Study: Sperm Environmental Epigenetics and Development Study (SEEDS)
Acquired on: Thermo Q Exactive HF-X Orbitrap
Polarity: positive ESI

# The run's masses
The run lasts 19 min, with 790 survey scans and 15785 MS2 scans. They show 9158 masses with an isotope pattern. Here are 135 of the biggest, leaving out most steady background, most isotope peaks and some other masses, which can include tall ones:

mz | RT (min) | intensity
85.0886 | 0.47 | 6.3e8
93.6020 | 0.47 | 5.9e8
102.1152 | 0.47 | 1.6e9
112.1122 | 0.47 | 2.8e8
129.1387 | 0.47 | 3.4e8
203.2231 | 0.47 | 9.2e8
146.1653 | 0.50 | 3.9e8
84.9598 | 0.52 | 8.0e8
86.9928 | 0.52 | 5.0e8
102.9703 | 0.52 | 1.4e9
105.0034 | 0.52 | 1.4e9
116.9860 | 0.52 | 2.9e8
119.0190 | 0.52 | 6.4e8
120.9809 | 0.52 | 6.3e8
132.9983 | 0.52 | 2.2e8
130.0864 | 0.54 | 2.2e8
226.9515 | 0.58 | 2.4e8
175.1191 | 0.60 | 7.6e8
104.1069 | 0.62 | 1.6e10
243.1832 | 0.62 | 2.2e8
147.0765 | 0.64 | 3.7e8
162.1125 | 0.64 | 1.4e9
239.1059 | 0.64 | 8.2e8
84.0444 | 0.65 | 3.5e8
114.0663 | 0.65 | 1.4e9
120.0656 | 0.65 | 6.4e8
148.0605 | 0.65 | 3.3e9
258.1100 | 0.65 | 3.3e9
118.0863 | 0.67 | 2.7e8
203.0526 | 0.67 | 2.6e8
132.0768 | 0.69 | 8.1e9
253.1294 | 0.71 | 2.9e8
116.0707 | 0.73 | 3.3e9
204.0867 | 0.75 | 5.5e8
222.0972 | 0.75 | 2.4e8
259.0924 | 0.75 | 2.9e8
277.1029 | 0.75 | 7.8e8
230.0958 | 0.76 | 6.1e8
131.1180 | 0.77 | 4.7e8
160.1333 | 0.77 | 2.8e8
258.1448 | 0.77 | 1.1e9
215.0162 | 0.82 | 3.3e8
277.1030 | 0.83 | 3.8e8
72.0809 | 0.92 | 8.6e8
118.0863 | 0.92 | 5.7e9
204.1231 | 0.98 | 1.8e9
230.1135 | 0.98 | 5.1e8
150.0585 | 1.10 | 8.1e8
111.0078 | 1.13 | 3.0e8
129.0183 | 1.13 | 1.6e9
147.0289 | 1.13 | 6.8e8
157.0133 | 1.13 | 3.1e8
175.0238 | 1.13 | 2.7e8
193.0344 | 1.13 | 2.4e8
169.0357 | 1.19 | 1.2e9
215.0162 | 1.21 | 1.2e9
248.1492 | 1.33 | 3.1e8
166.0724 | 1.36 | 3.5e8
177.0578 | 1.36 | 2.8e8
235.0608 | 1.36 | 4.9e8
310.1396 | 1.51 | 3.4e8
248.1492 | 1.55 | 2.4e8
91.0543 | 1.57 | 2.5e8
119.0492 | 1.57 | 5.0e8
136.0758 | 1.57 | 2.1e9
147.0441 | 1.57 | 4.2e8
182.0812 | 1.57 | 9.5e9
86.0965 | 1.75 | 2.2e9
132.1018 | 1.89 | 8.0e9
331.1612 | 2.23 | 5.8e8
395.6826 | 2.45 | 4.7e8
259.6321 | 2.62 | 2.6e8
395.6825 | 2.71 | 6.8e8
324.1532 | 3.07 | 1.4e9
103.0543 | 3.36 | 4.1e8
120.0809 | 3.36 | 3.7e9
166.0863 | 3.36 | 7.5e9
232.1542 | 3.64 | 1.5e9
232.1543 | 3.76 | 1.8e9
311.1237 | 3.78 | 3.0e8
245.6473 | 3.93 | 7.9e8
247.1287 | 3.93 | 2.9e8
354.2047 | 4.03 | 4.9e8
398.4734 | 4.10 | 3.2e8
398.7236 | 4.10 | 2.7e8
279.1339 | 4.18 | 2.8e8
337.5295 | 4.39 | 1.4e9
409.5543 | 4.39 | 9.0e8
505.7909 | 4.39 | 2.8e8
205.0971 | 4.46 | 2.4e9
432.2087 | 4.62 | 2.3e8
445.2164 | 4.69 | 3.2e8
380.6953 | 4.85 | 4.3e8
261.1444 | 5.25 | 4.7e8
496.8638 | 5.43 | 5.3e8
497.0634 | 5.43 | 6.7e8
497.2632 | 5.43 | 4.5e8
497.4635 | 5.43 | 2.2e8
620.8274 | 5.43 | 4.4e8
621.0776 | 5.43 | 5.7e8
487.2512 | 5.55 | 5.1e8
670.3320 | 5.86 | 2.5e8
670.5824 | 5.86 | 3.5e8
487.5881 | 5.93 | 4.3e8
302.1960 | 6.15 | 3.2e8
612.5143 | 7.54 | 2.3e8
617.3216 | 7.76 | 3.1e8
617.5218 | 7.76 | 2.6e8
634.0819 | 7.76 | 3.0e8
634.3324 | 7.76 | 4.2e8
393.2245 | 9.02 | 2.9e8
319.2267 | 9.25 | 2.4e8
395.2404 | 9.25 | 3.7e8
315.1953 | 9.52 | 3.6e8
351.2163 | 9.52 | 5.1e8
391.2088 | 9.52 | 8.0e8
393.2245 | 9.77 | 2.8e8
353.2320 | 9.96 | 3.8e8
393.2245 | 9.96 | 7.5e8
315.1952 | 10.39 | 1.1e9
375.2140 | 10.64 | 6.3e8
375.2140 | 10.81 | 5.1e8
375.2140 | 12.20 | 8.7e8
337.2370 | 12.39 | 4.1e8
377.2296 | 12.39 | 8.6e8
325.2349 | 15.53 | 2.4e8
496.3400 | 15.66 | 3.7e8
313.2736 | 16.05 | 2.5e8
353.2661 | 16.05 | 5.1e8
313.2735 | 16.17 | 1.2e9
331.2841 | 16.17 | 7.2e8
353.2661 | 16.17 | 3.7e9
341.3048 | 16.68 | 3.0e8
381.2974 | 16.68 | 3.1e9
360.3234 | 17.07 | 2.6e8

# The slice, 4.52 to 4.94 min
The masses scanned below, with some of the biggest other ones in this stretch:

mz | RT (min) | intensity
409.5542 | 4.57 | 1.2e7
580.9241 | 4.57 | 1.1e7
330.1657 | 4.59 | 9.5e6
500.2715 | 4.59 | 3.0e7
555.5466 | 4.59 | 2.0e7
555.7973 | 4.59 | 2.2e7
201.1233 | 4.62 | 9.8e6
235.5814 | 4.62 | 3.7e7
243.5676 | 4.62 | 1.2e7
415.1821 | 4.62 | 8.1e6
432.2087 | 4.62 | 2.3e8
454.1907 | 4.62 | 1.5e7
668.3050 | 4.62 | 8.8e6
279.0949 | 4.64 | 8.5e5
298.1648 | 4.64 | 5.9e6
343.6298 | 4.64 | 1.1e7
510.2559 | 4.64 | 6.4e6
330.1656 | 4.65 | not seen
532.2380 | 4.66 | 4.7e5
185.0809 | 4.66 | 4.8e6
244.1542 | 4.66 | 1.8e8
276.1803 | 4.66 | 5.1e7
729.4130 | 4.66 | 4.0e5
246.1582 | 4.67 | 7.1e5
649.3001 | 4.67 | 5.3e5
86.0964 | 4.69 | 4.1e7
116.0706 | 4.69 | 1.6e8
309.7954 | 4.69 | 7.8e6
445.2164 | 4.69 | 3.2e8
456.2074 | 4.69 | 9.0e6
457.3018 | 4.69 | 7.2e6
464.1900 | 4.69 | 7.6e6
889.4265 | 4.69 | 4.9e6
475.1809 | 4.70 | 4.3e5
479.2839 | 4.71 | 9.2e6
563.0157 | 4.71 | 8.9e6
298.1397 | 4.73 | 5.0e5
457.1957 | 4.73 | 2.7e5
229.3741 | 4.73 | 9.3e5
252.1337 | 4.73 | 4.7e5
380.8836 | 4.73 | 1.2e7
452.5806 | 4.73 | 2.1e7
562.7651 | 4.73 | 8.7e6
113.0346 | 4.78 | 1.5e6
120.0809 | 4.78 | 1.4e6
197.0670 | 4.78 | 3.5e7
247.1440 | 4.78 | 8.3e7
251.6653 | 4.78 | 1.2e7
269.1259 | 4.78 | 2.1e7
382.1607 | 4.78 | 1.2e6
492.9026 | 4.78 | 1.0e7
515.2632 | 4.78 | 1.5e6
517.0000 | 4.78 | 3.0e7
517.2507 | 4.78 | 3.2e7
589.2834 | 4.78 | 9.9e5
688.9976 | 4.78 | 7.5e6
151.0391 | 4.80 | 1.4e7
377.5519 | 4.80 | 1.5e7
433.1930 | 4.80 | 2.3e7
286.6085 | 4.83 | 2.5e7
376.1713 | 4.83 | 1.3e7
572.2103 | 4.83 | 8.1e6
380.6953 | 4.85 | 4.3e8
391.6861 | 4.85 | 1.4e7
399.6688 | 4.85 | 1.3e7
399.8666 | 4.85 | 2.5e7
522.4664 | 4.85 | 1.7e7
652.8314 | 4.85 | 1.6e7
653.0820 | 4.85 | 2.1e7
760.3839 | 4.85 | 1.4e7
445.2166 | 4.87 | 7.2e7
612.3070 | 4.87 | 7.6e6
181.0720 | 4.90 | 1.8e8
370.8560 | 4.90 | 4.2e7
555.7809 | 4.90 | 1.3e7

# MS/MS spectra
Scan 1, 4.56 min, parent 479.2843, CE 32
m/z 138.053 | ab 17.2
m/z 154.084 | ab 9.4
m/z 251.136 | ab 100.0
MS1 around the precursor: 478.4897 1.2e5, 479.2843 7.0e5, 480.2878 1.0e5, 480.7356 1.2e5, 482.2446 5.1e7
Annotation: Composition C22H40N4NaO6+; not identified further. Confidence 0.97. Class: Carboxylic acids and derivatives.

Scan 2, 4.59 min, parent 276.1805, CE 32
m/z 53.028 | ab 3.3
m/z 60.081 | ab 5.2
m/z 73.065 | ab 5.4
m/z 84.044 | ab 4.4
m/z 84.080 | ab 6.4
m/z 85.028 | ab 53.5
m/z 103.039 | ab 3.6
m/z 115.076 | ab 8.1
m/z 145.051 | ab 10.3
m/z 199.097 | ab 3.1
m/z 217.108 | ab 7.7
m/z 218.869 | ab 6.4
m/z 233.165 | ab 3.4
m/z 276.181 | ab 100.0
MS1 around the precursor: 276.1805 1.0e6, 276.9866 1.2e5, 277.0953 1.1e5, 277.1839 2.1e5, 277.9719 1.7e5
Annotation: acylcarnitine; CAR 6:0;O; C13H25NO5; [M+H]+.

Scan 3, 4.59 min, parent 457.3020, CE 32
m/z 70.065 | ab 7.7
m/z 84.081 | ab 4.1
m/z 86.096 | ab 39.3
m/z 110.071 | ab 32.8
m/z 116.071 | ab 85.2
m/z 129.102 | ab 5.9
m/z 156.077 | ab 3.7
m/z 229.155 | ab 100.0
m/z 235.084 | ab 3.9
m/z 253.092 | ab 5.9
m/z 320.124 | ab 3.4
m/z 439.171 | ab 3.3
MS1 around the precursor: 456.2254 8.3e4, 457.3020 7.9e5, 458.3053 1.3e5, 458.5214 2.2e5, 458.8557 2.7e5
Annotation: Composition C22H41N4O6+; not identified further. Confidence 0.99. Class: Carboxylic acids and derivatives.

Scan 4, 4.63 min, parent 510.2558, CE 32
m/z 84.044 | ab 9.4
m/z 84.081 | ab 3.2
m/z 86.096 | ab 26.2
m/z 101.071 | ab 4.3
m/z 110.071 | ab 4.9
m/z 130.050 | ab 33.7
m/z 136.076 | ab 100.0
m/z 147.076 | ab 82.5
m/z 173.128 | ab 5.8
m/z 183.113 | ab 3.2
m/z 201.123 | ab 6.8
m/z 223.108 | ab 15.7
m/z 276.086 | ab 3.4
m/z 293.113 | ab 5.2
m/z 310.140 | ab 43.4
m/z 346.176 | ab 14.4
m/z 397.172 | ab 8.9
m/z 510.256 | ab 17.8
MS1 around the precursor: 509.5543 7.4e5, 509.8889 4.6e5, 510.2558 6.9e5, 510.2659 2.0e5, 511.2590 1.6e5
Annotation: Likely formula C23H35N5O8 ([M+H]+, ion C23H36N5O8+). Confidence 1.00. Class: Polypeptides.
Possible structures for C23H35N5O8 [M+H]+ (probability):
CCC(C)C(N)C(=O)NC(CO)C(=O)NC(Cc1ccc(O)cc1)C(=O)NC(CCC(N)=O)C(=O)O (in silico), p=13%
not listed, p=87%

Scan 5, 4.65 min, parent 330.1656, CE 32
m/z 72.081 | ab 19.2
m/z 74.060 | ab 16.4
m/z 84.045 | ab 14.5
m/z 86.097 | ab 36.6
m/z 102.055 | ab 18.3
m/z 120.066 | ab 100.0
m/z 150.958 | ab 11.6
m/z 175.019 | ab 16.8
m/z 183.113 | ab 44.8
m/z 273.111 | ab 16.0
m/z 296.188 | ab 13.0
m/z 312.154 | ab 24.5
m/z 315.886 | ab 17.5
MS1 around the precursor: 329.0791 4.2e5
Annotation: Composition C14H24N3O6+; not identified further. Confidence 1.00.

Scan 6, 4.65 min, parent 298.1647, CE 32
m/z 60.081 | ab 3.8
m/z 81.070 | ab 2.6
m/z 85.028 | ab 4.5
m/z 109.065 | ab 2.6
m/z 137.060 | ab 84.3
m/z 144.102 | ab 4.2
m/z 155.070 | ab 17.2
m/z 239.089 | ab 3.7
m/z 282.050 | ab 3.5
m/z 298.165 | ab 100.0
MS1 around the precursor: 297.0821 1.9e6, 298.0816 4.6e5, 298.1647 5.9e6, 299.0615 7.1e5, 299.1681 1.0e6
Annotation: Composition C15H24NO5+; not identified further. Confidence 0.99.

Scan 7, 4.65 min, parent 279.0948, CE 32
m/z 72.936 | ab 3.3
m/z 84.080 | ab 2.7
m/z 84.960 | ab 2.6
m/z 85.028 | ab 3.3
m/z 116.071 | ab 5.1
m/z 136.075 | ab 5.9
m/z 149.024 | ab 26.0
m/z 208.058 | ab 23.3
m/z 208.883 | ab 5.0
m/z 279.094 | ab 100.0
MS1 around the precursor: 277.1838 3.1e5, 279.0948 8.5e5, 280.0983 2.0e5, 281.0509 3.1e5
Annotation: Ranked ion formulas (unconfirmed): C11H16N2NaO5+, score 0.19. Small ions: 116.071 C5H10NO2+, 85.028 C4H5O2+.

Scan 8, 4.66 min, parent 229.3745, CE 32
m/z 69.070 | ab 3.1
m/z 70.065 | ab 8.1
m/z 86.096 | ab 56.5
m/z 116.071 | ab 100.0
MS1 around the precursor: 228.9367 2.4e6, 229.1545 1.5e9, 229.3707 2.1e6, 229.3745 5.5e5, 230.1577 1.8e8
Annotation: Unassigned. The spectrum may be mixed.

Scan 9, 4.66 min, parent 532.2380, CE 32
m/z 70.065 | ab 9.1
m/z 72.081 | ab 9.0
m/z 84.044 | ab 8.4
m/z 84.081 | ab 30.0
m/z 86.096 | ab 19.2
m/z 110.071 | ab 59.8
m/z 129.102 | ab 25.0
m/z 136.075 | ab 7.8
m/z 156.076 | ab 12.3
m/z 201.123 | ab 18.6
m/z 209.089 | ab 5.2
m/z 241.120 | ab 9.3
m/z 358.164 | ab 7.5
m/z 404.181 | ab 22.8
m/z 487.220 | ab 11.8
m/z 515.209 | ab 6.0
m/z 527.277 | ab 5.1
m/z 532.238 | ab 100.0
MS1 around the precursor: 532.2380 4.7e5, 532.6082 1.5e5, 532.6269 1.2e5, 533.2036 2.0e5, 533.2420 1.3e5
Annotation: Likely formula C23H35N5O8 ([M+Na]+, ion C23H35N5NaO8+). Confidence 0.93. Class: Polypeptides. This ion alone may not settle the call.

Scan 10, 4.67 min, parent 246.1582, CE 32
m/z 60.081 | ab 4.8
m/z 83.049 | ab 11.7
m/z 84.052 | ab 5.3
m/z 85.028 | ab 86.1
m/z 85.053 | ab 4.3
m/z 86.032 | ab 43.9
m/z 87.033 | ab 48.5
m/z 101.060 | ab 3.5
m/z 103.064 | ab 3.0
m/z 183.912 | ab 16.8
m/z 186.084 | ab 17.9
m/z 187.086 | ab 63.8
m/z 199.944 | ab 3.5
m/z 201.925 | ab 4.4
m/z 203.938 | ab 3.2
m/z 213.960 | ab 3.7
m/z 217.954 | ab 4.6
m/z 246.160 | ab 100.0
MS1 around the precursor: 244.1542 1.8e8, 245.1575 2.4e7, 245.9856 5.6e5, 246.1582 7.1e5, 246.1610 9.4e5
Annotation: Losses from the precursor: C3H9N to 187.086. Small ions: 83.049 C5H7O+, 60.081 C3H10N+. The spectrum may be mixed.

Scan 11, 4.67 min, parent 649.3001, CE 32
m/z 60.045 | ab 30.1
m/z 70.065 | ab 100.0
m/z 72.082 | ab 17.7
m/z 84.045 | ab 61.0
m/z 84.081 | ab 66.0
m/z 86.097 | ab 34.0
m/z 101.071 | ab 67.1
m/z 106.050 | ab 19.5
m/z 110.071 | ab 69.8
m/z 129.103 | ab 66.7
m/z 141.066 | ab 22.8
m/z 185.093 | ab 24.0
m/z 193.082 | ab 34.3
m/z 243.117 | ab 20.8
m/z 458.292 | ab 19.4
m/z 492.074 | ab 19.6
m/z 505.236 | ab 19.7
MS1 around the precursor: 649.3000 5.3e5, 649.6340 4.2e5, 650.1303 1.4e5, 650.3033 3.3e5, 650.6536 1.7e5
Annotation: Small ions: 129.103 C6H13N2O+, 110.071 C5H8N3+, 101.071 C4H9N2O+, 84.081 C5H10N+, 70.065 C4H8N+. Possible markers: 110.071 (histidine immonium), 84.081 (lysine or pipecolate immonium), 70.065 (proline immonium).

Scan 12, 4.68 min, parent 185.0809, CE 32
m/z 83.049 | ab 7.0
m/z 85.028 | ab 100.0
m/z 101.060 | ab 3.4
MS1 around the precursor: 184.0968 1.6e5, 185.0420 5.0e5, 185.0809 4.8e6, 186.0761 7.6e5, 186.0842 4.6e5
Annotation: Composition C9H13O4+; not identified further. Confidence 0.90.

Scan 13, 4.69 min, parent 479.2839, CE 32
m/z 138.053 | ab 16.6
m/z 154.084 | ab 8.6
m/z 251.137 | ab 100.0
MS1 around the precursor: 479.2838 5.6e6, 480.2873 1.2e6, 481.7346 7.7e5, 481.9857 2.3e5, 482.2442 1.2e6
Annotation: Composition C22H40N4NaO6+; not identified further. Confidence 0.97. Class: Carboxylic acids and derivatives.

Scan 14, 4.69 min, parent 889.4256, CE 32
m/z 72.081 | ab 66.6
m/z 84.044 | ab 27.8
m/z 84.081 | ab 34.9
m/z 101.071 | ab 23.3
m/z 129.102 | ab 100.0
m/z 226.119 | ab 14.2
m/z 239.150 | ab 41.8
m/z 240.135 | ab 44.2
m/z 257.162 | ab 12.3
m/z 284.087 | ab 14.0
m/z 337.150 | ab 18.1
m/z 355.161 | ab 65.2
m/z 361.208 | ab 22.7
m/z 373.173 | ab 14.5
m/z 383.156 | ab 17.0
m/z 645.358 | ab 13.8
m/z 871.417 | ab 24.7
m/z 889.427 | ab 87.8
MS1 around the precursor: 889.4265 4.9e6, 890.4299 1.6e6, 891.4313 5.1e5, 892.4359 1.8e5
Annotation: Likely formula C36H60N10O16 ([M+H]+, ion C36H61N10O16+). Confidence 0.98. Class: Carboxylic acids and derivatives.

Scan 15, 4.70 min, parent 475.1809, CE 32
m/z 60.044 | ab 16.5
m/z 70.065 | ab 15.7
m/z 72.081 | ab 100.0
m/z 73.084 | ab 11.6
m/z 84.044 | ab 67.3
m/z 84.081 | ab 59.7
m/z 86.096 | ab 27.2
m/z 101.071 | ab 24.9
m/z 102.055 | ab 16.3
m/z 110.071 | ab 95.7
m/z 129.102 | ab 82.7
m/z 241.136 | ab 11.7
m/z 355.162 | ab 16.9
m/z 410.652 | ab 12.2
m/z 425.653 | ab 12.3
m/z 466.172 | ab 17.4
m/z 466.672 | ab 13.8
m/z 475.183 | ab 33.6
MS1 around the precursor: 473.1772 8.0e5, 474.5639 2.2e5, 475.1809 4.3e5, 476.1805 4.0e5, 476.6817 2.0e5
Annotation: Small ions: 129.102 C6H13N2O+, 110.071 C5H8N3+, 84.081 C5H10N+, 84.044 C4H6NO+, 72.081 C4H10N+. Possible markers: 110.071 (histidine immonium), 84.081 (lysine or pipecolate immonium), 84.044 (glutamate or glutamine fragment).

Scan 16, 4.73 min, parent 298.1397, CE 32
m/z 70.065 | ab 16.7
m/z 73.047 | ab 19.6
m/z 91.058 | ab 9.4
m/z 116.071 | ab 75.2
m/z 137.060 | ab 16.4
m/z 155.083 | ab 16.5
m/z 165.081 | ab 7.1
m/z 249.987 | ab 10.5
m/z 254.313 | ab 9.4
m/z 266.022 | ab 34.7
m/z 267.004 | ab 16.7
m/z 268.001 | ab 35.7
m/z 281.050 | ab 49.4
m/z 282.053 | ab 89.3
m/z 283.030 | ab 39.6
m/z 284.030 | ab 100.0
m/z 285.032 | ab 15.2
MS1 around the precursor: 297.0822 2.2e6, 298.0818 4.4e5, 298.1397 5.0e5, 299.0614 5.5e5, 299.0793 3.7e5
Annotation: Small ions: 116.071 C5H10NO2+, 70.065 C4H8N+. Possible markers: 70.065 (proline immonium).

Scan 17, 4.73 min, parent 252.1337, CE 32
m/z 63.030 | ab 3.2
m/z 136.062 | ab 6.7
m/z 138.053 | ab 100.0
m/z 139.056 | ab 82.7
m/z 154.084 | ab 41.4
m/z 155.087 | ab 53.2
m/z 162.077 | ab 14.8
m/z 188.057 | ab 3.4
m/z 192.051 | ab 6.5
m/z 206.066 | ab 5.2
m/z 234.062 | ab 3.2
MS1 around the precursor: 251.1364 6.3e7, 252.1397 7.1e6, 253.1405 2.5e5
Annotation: No confident match or formula. The spectrum may be mixed.

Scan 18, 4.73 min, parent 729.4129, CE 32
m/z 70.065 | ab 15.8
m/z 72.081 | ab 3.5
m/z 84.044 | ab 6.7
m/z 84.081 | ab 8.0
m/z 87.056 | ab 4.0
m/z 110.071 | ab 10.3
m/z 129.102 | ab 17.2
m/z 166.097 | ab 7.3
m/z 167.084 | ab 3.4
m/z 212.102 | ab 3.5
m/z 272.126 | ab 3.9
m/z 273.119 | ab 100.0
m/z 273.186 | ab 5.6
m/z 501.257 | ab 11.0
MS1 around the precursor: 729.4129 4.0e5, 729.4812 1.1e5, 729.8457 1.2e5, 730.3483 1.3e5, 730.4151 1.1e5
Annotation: Small ions: 129.102 C6H13N2O+, 110.071 C5H8N3+, 84.081 C5H10N+, 84.044 C4H6NO+, 70.065 C4H8N+. Possible markers: 70.065 (proline immonium).

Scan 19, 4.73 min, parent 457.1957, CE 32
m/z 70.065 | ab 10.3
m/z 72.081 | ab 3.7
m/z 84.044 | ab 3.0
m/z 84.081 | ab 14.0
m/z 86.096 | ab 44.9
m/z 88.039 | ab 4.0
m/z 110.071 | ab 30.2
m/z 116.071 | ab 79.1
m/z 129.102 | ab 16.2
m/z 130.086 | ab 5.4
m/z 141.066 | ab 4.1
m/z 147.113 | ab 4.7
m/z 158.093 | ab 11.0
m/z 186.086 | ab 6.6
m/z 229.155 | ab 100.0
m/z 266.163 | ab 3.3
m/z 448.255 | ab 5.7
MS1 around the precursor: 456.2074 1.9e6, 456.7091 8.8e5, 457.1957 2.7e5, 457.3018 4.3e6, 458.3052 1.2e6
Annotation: Ranked ion formulas (unconfirmed): C23H26N6NaO3+, score 0.10. Small ions: 129.102 C6H13N2O+, 116.071 C5H10NO2+, 110.071 C5H8N3+, 86.096 C5H12N+, 84.081 C5H10N+. Possible markers: 110.071 (histidine immonium), 86.096 (leucine or isoleucine immonium). The spectrum may be mixed.

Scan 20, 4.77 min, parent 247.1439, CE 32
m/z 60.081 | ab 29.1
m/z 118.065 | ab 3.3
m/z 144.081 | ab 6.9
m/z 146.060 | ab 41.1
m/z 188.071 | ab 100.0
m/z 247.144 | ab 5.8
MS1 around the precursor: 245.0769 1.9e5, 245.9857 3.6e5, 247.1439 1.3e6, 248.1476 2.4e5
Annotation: Level 2: Hypaphorine | C14H18N2O2 | [M+H]+ | C[N+](C)(C)C(Cc1c[nH]c2ccccc12)C(=O)[O-]. (Organic acids and derivatives > Carboxylic acids and derivatives)

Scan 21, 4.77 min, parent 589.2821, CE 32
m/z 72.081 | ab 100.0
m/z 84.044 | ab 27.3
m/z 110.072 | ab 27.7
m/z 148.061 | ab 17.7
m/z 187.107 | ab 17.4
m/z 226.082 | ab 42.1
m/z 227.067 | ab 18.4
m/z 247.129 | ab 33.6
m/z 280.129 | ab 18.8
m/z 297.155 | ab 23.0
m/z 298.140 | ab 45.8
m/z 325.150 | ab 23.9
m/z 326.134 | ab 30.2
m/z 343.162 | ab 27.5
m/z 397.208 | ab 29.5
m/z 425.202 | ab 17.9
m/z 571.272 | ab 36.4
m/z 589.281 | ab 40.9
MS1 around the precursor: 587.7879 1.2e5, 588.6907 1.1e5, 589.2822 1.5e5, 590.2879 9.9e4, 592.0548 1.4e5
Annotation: Losses from the precursor: H2O to 571.272. Small ions: 148.061 C5H10NO4+, 110.072 C5H8N3+, 84.044 C4H6NO+, 72.081 C4H10N+. Possible markers: 110.072 (histidine immonium), 84.044 (glutamate or glutamine fragment).

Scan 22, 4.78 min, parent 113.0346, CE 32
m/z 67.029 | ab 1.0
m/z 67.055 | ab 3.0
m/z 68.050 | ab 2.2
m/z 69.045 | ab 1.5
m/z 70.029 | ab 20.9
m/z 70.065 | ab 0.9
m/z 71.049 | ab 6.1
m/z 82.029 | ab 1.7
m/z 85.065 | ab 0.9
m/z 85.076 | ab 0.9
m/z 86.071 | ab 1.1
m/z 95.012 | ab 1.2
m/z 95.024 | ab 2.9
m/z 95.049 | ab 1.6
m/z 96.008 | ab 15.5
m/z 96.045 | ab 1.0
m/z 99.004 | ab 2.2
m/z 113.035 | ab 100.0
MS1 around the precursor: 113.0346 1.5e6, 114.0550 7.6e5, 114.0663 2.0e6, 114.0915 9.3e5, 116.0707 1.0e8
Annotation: Composition C4H5N2O2+; not identified further. Confidence 1.00. Class: Diazines. May be an in-source fragment.

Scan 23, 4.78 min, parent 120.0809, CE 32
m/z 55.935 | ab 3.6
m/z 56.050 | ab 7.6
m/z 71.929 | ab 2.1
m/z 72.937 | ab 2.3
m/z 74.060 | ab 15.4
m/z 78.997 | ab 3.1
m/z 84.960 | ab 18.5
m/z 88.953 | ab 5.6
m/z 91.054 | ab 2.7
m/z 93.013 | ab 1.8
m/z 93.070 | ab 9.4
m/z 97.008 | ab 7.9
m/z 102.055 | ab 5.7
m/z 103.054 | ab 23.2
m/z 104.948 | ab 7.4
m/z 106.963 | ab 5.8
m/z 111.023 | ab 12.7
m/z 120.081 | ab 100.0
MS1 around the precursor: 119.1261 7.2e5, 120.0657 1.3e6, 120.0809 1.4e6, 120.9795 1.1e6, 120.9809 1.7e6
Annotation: Composition C8H10N+; not identified further. May be an in-source fragment. The spectrum may be mixed.

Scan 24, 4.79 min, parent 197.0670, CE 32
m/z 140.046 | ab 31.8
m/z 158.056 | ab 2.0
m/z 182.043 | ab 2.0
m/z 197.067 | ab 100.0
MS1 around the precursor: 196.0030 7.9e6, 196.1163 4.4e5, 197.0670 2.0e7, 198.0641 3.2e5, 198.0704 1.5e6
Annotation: Tentatively 1,7-dimethyluric acid, Cn1c(=O)[nH]c2[nH]c(=O)n(C)c2c1=O (C7H8N4O3, [M+H]+). Confidence 0.59. Class: Imidazopyrimidines.
Possible structures for C7H8N4O3 [M+H]+ (probability):
1,7-dimethyluric acid, Cn1c(=O)[nH]c2[nH]c(=O)n(C)c2c1=O, p=59%
6,8-dihydroxy-3,7-dimethylpurin-2-one, Cn1c(=O)[nH]c(=O)c2c1[nH]c(=O)n2C, p=3%
not listed, p=38%

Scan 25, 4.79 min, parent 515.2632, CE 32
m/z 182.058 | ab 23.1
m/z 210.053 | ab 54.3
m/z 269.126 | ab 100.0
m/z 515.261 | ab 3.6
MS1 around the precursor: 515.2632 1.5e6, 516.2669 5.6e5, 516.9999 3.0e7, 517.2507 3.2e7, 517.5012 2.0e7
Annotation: Appears at about the same time as scan 20, and together they fit one molecule, C14H18N2O2, as [M+H]+ there and [2M+Na]+ here. So this ion is probably C28H36N4NaO4+.

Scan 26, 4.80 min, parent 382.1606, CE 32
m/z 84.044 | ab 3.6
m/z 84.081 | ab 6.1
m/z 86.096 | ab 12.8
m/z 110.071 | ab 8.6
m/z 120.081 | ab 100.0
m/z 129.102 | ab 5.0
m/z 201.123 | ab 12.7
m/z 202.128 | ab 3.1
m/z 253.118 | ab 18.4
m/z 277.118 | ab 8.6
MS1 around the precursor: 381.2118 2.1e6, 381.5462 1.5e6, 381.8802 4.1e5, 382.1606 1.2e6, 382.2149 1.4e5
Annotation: Likely formula C17H23N3O7 ([M+H]+, ion C17H24N3O7+). Confidence 0.99. Class: Carboxylic acids and derivatives.
Possible structures for C17H23N3O7 [M+H]+ (probability):
NC(CCC(=O)NC(Cc1ccccc1)C(=O)NC(CO)C(=O)O)C(=O)O (in silico), p=22%
not listed, p=78%

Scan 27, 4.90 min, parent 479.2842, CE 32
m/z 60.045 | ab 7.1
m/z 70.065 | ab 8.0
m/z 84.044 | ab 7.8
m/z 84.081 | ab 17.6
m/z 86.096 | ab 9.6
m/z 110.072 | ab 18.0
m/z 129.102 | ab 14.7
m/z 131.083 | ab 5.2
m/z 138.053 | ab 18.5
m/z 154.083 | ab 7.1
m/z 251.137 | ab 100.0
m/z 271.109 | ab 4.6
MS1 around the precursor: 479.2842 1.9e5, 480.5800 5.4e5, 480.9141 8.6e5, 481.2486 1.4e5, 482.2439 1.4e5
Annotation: Composition C22H40N4NaO6+; not identified further. Confidence 0.97. Class: Carboxylic acids and derivatives.

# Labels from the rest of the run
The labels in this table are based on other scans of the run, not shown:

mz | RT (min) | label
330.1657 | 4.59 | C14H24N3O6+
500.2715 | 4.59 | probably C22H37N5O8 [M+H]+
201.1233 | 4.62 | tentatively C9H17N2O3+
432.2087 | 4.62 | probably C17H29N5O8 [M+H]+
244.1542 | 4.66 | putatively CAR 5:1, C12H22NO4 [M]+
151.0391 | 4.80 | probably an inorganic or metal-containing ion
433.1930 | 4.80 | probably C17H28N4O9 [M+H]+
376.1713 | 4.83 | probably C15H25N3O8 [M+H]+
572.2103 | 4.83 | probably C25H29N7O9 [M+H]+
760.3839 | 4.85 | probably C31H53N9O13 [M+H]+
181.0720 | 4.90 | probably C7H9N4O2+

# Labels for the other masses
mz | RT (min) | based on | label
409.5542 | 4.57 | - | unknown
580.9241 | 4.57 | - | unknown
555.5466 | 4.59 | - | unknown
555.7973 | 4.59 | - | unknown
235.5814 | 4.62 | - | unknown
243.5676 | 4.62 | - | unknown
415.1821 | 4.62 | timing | probably [M+H-NH3]+ of the molecule that gives 432.2087 (C17H29N5O8)
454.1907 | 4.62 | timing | probably [M+Na]+ of the molecule that gives 432.2087 (C17H29N5O8)
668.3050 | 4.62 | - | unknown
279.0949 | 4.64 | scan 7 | unknown
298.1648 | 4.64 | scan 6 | C15H24NO5+
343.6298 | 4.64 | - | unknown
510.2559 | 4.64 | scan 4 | probably C23H35N5O8 [M+H]+
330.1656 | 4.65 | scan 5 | C14H24N3O6+ (not in the survey scan, so doubtful)
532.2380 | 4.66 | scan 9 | probably C23H35N5O8 [M+Na]+
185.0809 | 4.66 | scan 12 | C9H13O4+
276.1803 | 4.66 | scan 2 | CAR 6:0;O, C13H25NO5 [M+H]+
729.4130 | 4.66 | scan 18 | unknown
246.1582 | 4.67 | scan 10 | unknown
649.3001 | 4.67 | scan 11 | unknown
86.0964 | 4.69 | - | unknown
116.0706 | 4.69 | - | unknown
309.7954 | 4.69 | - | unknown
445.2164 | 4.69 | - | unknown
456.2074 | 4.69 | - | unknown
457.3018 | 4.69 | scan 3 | C22H41N4O6+
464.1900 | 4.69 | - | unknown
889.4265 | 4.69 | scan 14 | probably C36H60N10O16 [M+H]+
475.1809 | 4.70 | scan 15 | unknown
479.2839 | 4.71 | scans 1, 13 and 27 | C22H40N4NaO6+
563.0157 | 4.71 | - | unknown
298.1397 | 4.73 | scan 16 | unknown
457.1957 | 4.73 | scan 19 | unknown
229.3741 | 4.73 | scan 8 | unknown
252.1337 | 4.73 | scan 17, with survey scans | probably an isotope peak of 251.1364
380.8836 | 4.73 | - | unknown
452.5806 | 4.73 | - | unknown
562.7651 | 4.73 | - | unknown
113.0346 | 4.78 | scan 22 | C4H5N2O2+
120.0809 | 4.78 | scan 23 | probably C8H10N+ (the spectrum may be mixed)
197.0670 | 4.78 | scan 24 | tentatively 1,7-dimethyluric acid, C7H8N4O3 [M+H]+
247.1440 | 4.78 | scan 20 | putatively Hypaphorine, C14H18N2O2 [M+H]+
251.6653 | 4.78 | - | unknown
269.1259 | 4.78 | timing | probably [M+Na]+ of the molecule that gives 247.1440 (putatively Hypaphorine)
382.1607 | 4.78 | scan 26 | probably C17H23N3O7 [M+H]+
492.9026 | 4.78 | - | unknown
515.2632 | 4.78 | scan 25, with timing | probably [2M+Na]+ of the molecule that gives 247.1440 (putatively Hypaphorine)
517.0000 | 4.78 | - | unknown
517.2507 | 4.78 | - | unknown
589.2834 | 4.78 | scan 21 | unknown
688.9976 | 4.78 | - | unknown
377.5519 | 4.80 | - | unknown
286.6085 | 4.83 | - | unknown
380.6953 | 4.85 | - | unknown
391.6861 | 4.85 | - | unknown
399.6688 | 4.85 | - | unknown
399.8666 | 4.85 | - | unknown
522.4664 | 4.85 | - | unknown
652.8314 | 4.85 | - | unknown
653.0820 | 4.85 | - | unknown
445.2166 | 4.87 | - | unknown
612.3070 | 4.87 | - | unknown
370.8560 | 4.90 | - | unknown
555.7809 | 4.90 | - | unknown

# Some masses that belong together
- At 4.62 min, 3 masses probably come from one molecule, C17H29N5O8: 432.2087 [M+H]+, 454.1907 [M+Na]+ and 415.1821 [M+H-NH3]+.
- At 4.78 min, 3 masses probably come from one molecule, putatively Hypaphorine (C14H18N2O2): 247.1440 [M+H]+, 269.1259 [M+Na]+ and 515.2632 [2M+Na]+.